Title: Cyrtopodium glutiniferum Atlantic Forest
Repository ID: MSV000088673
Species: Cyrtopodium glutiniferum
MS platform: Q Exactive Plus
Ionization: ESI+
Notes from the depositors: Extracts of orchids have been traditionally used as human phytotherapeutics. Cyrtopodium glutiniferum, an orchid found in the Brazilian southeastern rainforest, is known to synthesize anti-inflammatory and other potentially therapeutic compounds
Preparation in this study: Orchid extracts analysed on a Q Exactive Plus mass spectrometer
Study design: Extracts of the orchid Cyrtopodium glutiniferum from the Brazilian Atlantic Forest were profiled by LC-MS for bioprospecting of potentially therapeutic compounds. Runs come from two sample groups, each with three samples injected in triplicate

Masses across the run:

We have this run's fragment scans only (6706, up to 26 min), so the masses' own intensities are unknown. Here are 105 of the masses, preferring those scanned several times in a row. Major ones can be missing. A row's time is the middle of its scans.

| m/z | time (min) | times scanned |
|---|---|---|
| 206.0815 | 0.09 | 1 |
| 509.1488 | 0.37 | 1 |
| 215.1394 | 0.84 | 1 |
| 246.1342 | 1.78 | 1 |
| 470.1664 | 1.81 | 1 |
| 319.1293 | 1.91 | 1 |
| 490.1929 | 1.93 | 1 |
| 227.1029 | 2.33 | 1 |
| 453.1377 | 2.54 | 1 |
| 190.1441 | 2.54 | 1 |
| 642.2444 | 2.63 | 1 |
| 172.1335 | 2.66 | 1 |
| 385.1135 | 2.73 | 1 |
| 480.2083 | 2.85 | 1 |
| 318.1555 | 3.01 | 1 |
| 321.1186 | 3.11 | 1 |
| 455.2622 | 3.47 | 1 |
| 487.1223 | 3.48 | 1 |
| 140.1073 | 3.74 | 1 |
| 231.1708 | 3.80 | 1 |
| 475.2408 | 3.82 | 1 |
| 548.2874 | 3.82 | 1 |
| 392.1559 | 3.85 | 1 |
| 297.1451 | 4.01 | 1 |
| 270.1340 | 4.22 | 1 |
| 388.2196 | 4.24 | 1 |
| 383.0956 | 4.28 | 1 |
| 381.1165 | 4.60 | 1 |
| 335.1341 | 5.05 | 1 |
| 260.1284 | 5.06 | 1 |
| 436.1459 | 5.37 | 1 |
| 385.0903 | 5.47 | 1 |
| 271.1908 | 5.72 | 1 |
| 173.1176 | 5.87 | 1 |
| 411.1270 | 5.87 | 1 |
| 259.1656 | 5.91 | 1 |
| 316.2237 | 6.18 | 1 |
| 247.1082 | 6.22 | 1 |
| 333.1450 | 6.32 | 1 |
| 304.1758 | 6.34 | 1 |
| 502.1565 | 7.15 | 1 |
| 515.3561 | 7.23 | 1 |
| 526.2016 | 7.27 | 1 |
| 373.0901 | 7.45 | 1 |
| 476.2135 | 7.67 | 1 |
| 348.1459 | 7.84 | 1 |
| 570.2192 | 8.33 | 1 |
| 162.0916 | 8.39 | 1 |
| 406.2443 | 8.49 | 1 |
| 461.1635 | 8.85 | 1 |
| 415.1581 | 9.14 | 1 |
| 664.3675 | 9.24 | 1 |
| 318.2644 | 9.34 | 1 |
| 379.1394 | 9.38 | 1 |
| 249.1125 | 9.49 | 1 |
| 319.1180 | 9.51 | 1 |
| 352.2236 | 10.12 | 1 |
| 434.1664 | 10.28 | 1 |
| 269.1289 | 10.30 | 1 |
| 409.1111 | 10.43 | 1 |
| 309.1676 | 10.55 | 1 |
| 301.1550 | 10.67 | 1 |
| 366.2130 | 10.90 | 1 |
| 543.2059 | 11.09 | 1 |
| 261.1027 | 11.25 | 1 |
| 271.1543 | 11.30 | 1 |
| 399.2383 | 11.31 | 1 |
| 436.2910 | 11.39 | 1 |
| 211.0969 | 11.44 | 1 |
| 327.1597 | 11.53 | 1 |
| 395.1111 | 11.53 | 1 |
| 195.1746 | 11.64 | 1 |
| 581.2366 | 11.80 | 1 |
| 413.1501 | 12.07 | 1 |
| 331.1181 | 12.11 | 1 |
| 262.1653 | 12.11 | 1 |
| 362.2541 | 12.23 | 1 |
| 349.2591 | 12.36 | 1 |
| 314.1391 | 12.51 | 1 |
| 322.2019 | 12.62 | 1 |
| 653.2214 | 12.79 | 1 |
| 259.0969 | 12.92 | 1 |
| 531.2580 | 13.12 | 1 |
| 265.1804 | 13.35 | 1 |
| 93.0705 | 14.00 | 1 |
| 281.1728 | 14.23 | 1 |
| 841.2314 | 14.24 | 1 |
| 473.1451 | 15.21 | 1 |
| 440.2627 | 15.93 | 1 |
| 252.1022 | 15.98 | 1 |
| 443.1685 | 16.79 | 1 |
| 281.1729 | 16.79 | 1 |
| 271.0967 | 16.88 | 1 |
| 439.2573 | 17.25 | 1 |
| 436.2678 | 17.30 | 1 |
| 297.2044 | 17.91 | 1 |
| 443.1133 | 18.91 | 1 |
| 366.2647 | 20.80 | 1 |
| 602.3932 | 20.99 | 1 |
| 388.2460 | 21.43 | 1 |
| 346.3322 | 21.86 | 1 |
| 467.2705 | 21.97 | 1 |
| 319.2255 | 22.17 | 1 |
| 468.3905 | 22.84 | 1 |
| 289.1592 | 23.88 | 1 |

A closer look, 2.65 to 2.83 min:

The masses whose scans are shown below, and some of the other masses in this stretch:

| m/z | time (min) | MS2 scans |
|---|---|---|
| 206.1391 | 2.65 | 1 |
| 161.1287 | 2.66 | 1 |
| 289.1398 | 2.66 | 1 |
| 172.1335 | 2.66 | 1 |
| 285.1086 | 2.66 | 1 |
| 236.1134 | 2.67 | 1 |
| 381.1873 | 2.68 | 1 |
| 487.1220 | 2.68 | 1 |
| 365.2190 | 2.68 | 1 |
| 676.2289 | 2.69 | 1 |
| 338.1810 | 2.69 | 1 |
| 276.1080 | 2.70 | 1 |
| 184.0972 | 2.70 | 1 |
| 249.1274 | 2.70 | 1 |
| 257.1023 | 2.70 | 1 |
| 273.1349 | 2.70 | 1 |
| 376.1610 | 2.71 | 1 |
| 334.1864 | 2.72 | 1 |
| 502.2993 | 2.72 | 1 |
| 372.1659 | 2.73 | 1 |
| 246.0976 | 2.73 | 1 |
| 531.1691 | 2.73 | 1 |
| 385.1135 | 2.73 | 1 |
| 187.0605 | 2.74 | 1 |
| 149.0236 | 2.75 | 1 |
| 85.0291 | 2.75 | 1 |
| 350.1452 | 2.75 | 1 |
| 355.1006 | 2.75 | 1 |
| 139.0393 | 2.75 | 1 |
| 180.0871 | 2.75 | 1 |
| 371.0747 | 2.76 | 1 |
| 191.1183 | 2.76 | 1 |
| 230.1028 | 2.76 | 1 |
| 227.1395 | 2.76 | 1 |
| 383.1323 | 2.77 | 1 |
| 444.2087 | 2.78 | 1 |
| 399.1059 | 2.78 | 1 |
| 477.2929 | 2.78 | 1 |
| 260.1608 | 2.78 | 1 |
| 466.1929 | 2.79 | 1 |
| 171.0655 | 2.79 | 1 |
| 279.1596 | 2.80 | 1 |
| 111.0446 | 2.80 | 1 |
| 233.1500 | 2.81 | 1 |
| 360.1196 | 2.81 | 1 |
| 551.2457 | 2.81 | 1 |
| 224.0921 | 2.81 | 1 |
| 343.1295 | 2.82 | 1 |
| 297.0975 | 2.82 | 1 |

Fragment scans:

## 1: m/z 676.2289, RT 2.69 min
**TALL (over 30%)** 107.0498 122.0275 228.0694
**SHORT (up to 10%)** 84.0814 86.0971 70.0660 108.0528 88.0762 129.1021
By mass alone: 107.0498 C7H7O+, 86.0971 C5H12N+, 84.0814 C5H10N+.

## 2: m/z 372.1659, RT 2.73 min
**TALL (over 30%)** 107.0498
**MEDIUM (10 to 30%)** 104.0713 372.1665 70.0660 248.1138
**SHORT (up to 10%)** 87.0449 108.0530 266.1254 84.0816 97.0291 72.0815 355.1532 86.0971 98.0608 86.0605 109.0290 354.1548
Composition C17H26NO8+; not identified further. Confidence 0.99.
Fragment ions:
  70.0660: C4H8N+
  72.0815: C4H10N+
  84.0816: C5H10N+
  86.0605: C4H8NO+
  86.0971: C5H12N+
  87.0449: C4H7O2+
  97.0291: C5H5O2+
  98.0608: C5H8NO+
  104.0713: C4H10NO2+
  107.0498: C7H7O+
  109.0290: C6H5O2+
  248.1138: C10H18NO6+
  266.1254: C10H20NO7+
  372.1665: C17H26NO8+ precursor

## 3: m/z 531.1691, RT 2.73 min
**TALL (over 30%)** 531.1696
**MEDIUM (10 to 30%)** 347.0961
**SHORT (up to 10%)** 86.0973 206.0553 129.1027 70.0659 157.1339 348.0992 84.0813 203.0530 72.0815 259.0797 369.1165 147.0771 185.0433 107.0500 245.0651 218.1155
Tentative formulas, best first: C19H27N6O12+ 0.26. Losses from the precursor: C6H10O5 to 369.1165. By mass alone: 157.1339 C8H17N2O+, 147.0771 C5H11N2O3+, 129.1027 C6H13N2O+, 107.0500 C7H7O+, 86.0973 C5H12N+, 84.0813 C5H10N+, 72.0815 C4H10N+, 70.0659 C4H8N+. Often a marker: 86.0973 (leucine or isoleucine immonium), 84.0813 (lysine or pipecolate immonium), 70.0659 (proline immonium); isomers are possible.

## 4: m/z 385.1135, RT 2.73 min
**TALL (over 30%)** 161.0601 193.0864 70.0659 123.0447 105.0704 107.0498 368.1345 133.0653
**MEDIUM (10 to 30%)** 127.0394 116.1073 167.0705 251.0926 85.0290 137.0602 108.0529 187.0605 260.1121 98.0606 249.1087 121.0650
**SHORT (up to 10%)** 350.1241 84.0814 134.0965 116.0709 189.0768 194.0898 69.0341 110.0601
Tentative formulas, best first: C14H23N2NaO7P+ 0.13; C11H22N4O9P+ 0.08. By mass alone: 127.0394 C6H7O3+, 123.0447 C7H7O2+, 121.0650 C8H9O+, 116.1073 C6H14NO+, 116.0709 C5H10NO2+, 107.0498 C7H7O+, 105.0704 C8H9+, 98.0606 C5H8NO+, 85.0290 C4H5O2+, 84.0814 C5H10N+, 70.0659 C4H8N+, 69.0341 C4H5O+. Often a marker: 70.0659 (proline immonium); isomers are possible.

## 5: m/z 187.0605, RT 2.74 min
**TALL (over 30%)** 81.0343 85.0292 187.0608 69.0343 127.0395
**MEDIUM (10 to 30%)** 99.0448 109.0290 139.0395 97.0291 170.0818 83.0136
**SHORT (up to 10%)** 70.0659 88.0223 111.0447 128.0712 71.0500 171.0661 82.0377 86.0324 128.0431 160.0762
Composition C8H11O5+; not identified further. Confidence 0.99.
Fragment ions:
  69.0343: C4H5O+
  71.0500: C4H7O+
  81.0343: C5H5O+
  83.0136: C4H3O2+
  85.0292: C4H5O2+
  97.0291: C5H5O2+
  99.0448: C5H7O2+
  109.0290: C6H5O2+
  111.0447: C6H7O2+
  127.0395: C6H7O3+
  139.0395: C7H7O3+
  187.0608: C8H11O5+ precursor

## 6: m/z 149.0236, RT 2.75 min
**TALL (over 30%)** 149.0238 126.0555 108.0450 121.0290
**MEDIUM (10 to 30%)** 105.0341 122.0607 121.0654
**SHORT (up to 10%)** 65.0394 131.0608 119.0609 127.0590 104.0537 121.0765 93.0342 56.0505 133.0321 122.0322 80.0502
Ion formula probably C8H5O3+. May be an in-source fragment.

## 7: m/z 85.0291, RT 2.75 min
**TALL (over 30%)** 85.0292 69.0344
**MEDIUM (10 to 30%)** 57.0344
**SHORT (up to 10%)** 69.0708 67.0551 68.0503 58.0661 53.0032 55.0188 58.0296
Ion formula probably C4H5O2+.

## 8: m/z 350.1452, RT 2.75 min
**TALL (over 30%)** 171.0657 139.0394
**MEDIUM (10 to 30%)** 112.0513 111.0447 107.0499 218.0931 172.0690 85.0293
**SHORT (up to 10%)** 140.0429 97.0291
Likely formula C14H20O9 ([M+NH4]+, ion C14H24NO9+). Confidence 0.96. Class: Organooxygen compounds.
Possible structures for C14H20O9 [M+NH4]+ (probability):
  Koaburaside, COc1cc(OC2OC(CO)C(O)C(O)C2O)cc(OC)c1O: 0.23
  Leonuriside A, COc1cc(O)cc(OC)c1OC1OC(CO)C(O)C(O)C1O: 0.10
  COc1ccc(O)c(OC2OC(CO)C(O)C(O)C2O)c1OC: 0.05
  none of these: 0.62
Fragment ions:
  85.0293: C4H5O2+
  97.0291: C5H5O2+
  107.0499: C7H7O+
  111.0447: C6H7O2+
  139.0394: C7H7O3+
  171.0657: C8H11O4+

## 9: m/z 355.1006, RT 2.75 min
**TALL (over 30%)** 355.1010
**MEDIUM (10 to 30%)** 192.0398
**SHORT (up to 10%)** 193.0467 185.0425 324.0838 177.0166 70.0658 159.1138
Elutes with scan 8, and together they fit one molecule, C14H20O9, as [M+NH4]+ there and [M+Na]+ here. [M+Na]+ of C14H20O9; a weak lead is Leonuriside A, COc1cc(O)cc(OC)c1OC1OC(CO)C(O)C(O)C1O or something close to it. Confidence 0.52. Class: Organooxygen compounds.
Possible structures for C14H20O9 [M+Na]+ (probability):
  Leonuriside A, COc1cc(O)cc(OC)c1OC1OC(CO)C(O)C(O)C1O: 0.32
  Koaburaside, COc1cc(OC2OC(CO)C(O)C(O)C2O)cc(OC)c1O: 0.16
  none of these: 0.52
Fragment ions:
  177.0166: C7H6NaO4+
  185.0425: C6H10NaO5+
  192.0398: C8H9NaO4+•
  324.0838: C13H17NaO8+•
  355.1010: C14H20NaO9+ precursor

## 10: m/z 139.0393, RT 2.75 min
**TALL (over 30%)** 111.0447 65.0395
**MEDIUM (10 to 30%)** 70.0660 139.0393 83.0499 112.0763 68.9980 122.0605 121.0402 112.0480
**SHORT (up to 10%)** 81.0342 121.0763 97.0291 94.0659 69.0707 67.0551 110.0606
Losses from the precursor: CO to 111.0447, C2H2O3 to 65.0395. By mass alone: 111.0447 C6H7O2+, 97.0291 C5H5O2+, 83.0499 C5H7O+, 81.0342 C5H5O+.

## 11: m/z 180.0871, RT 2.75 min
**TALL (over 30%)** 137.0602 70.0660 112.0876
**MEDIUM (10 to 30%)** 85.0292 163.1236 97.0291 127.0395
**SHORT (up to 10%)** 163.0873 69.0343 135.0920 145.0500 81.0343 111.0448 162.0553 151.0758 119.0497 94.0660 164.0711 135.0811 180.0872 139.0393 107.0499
Ion formula probably C6H14NO5+. Much of the strong signal is not assigned to this ion.

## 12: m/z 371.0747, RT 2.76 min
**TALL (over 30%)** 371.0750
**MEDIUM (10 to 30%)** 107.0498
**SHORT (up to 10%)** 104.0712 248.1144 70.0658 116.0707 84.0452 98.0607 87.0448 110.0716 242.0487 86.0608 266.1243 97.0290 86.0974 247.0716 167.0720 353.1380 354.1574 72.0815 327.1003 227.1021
Elutes with scan 9, and the two masses fit one molecule, C14H20O9, as [M+Na]+ there and [M+K]+ here. Without that clue: By mass alone: 110.0716 C5H8N3+, 107.0498 C7H7O+, 104.0712 C4H10NO2+, 98.0607 C5H8NO+, 97.0290 C5H5O2+, 87.0448 C4H7O2+, 86.0608 C4H8NO+, 84.0452 C4H6NO+, 70.0658 C4H8N+. Often a marker: 70.0658 (proline immonium); isomers are possible.

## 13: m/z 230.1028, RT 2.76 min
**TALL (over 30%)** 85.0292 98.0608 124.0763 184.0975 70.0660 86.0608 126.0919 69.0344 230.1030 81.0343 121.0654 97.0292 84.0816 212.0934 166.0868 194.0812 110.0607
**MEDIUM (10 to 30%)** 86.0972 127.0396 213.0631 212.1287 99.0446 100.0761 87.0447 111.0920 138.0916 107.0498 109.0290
Composition C10H16NO5+; not identified further. Confidence 1.00.
Possible structures for C10H17NO6 [M+H-H2O]+ (probability):
  Linamarin, CC(C)(C#N)OC1OC(CO)C(O)C(O)C1O: 0.14
  none of these: 0.86
Fragment ions:
  69.0344: C4H5O+
  70.0660: C4H8N+
  81.0343: C5H5O+
  84.0816: C5H10N+
  85.0292: C4H5O2+
  86.0608: C4H8NO+
  86.0972: C5H12N+
  87.0447: C4H7O2+
  97.0292: C5H5O2+
  98.0608: C5H8NO+
  99.0446: C5H7O2+
  100.0761: C5H10NO+
  107.0498: C7H7O+
  109.0290: C6H5O2+
  110.0607: C6H8NO+
  121.0654: C8H9O+
  124.0763: C7H10NO+
  126.0919: C7H12NO+
  127.0396: C6H7O3+
  138.0916: C8H12NO+
  166.0868: C9H12NO2+
  184.0975: C9H14NO3+
  212.0934: C10H14NO4+
  230.1030: C10H16NO5+ precursor

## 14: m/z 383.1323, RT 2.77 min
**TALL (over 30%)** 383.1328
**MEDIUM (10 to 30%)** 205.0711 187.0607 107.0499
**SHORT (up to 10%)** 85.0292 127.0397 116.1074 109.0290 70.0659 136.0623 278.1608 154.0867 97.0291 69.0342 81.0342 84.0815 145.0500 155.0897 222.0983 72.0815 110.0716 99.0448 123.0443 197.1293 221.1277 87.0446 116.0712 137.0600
By mass alone: 154.0867 C8H12NO2+, 145.0500 C6H9O4+, 136.0623 C5H6N5+, 127.0397 C6H7O3+, 123.0443 C7H7O2+, 116.1074 C6H14NO+, 116.0712 C5H10NO2+, 110.0716 C5H8N3+, 109.0290 C6H5O2+, 107.0499 C7H7O+, 99.0448 C5H7O2+, 97.0291 C5H5O2+, 87.0446 C4H7O2+, 85.0292 C4H5O2+, 84.0815 C5H10N+, 81.0342 C5H5O+, 72.0815 C4H10N+, 70.0659 C4H8N+, 69.0342 C4H5O+. Often a marker: 136.0623 (protonated adenine), 84.0815 (lysine or pipecolate immonium), 70.0659 (proline immonium); isomers are possible.

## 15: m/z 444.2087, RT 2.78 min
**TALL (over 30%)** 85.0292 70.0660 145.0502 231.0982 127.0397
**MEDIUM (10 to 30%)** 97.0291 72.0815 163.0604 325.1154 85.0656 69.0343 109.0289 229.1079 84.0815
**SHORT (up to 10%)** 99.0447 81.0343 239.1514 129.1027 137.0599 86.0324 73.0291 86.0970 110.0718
Composition C17H34NO12+; not identified further. Confidence 0.99.
Fragment ions:
  69.0343: C4H5O+
  73.0291: C3H5O2+
  81.0343: C5H5O+
  85.0292: C4H5O2+
  85.0656: C5H9O+
  97.0291: C5H5O2+
  99.0447: C5H7O2+
  109.0289: C6H5O2+
  127.0397: C6H7O3+
  137.0599: C8H9O2+
  145.0502: C6H9O4+
  163.0604: C6H11O5+
  229.1079: C11H17O5+
  325.1154: C12H21O10+

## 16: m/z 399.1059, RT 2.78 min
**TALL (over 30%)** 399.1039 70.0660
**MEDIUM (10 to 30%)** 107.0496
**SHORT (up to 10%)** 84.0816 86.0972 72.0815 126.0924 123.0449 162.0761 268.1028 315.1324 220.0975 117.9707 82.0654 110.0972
By mass alone: 126.0924 C7H12NO+, 123.0449 C7H7O2+, 110.0972 C7H12N+, 107.0496 C7H7O+, 86.0972 C5H12N+, 84.0816 C5H10N+, 82.0654 C5H8N+, 72.0815 C4H10N+. Often a marker: 84.0816 (lysine or pipecolate immonium); isomers are possible.

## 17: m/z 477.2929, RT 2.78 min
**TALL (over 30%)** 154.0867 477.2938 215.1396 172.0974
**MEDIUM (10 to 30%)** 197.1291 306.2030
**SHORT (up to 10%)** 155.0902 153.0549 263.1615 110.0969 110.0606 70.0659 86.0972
By mass alone: 172.0974 C8H14NO3+, 154.0867 C8H12NO2+, 110.0969 C7H12N+.

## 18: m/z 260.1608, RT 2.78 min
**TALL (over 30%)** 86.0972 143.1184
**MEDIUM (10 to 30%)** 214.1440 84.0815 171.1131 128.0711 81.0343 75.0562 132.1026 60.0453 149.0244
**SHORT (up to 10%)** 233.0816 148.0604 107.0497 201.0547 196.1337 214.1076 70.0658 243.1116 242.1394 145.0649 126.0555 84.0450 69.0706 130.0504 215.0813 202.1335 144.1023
Likely formula C11H21N3O4 ([M+H]+, ion C11H22N3O4+). Confidence 0.98.
Possible structures for C11H21N3O4 [M+H]+ (probability):
  Gly-Ile-Ala, CCC(C)C(NC(=O)CN)C(=O)NC(C)C(=O)O: 0.15
  Gly-Leu-Ala, CC(C)CC(NC(=O)CN)C(=O)NC(C)C(=O)O: 0.05
  none of these: 0.80
Fragment ions:
  60.0453: C2H6NO+
  69.0706: C5H9+
  70.0658: C4H8N+
  75.0562: C2H7N2O+
  81.0343: C5H5O+
  84.0450: C4H6NO+
  84.0815: C5H10N+
  86.0972: C5H12N+
  107.0497: C7H7O+
  126.0555: C6H8NO2+
  128.0711: C6H10NO2+
  130.0504: C5H8NO3+
  132.1026: C6H14NO2+
  143.1184: C7H15N2O+
  144.1023: C7H14NO2+
  145.0649: C10H9O+
  148.0604: C5H10NO4+
  171.1131: C8H15N2O2+
  214.1076: C10H16NO4+

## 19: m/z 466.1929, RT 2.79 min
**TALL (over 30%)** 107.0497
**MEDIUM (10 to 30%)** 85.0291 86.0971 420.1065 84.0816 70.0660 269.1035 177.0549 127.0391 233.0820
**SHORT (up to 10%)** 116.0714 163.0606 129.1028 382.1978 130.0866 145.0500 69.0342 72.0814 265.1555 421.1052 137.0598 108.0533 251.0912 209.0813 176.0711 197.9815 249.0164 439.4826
Composition C19H32NO12+; not identified further. Confidence 1.00.
Fragment ions:
  69.0342: C4H5O+
  85.0291: C4H5O2+
  107.0497: C7H7O+
  127.0391: C6H7O3+
  137.0598: C8H9O2+
  145.0500: C6H9O4+
  163.0606: C6H11O5+
  176.0711: C10H10NO2+
  177.0549: C10H9O3+
  209.0813: C11H13O4+
  233.0820: C13H13O4+
  269.1035: C13H17O6+

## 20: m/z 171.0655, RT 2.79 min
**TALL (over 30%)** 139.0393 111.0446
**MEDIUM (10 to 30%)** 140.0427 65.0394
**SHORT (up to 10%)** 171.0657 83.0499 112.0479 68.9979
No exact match. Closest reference: 2,6-Dimethoxy-4-methylphenol, COc1cc(C)cc(OC)c1O ([M+H]+ 169.0859), shifted by +1.9793 (+O -CH2). That gives C8H10O4 ([M+H]+). The formula is firmer than the structure.
Fragment ions:
  65.0394: C5H5+
  83.0499: C5H7O+
  111.0446: C6H7O2+
  139.0393: C7H7O3+
  171.0657: C8H11O4+ precursor

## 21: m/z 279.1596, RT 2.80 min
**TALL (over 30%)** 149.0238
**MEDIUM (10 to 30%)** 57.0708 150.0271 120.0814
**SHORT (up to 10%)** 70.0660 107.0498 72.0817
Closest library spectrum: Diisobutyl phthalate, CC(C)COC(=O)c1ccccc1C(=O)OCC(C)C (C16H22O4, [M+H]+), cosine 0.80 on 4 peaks; too weak to name it. Tentative formulas, best first: C16H23O4+ 0.47. By mass alone: 149.0238 C8H5O3+, 120.0814 C8H10N+, 107.0498 C7H7O+. Often a marker: 149.0238 (phthalate); isomers are possible.

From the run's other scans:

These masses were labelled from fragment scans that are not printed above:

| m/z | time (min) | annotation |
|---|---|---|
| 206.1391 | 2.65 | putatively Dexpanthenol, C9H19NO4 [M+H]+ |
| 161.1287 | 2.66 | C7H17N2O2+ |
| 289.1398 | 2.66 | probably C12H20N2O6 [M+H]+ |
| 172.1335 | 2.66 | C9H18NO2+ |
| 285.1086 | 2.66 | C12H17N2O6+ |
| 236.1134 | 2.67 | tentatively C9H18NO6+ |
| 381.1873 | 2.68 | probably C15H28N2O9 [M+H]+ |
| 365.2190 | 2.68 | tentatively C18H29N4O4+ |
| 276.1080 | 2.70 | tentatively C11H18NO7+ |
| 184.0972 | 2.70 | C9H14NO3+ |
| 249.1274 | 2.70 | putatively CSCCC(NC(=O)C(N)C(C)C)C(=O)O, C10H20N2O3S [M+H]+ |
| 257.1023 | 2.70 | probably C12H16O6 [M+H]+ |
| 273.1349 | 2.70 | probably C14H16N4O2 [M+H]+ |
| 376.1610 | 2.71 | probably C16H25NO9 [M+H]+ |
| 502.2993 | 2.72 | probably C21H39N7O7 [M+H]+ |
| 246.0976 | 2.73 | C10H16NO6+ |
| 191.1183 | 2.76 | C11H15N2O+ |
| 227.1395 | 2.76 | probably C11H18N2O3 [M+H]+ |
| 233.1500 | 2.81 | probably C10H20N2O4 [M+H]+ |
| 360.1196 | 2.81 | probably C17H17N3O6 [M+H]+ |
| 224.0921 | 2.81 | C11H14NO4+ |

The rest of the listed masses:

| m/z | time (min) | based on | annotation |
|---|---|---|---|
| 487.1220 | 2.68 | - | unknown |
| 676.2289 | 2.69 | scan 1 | unknown |
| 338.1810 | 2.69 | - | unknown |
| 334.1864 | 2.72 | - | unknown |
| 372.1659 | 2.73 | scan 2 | C17H26NO8+ |
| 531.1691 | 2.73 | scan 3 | unknown |
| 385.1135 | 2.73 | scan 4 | unknown |
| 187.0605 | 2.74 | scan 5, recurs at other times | C8H11O5+ (perhaps background, or a peak's tail) |
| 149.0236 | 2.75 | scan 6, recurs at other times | tentatively C8H5O3+ (perhaps background, or a peak's tail) |
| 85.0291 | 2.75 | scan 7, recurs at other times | tentatively C4H5O2+ (perhaps background, or a peak's tail) |
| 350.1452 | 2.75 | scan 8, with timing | probably [M+NH4]+ of the molecule that gives 355.1006 (tentatively Leonuriside A or an isomer) |
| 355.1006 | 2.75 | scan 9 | tentatively Leonuriside A or an isomer, C14H20O9 [M+Na]+ |
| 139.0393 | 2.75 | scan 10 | unknown |
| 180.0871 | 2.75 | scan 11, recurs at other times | tentatively C6H14NO5+ (the spectrum may be mixed) (perhaps background, or a peak's tail) |
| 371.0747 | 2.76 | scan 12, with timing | probably [M+K]+ of the molecule that gives 355.1006 (tentatively Leonuriside A or an isomer) |
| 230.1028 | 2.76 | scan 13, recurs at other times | C10H16NO5+ (perhaps background, or a peak's tail) |
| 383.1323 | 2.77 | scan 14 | unknown |
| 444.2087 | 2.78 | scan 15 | C17H34NO12+ |
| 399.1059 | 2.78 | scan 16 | unknown |
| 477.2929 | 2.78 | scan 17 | unknown |
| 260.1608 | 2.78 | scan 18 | probably C11H21N3O4 [M+H]+ |
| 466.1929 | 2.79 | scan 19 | C19H32NO12+ |
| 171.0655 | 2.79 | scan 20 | probably C8H10O4 [M+H]+ |
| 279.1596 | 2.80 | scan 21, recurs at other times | unknown (perhaps background, or a peak's tail) |
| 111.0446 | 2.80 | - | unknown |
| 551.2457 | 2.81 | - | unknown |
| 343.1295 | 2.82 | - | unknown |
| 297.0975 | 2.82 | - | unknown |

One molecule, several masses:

- At 2.75 min, 3 masses probably come from one molecule, tentatively Leonuriside A or an isomer (C14H20O9): 355.1006 [M+Na]+, 350.1452 [M+NH4]+ and 371.0747 [M+K]+.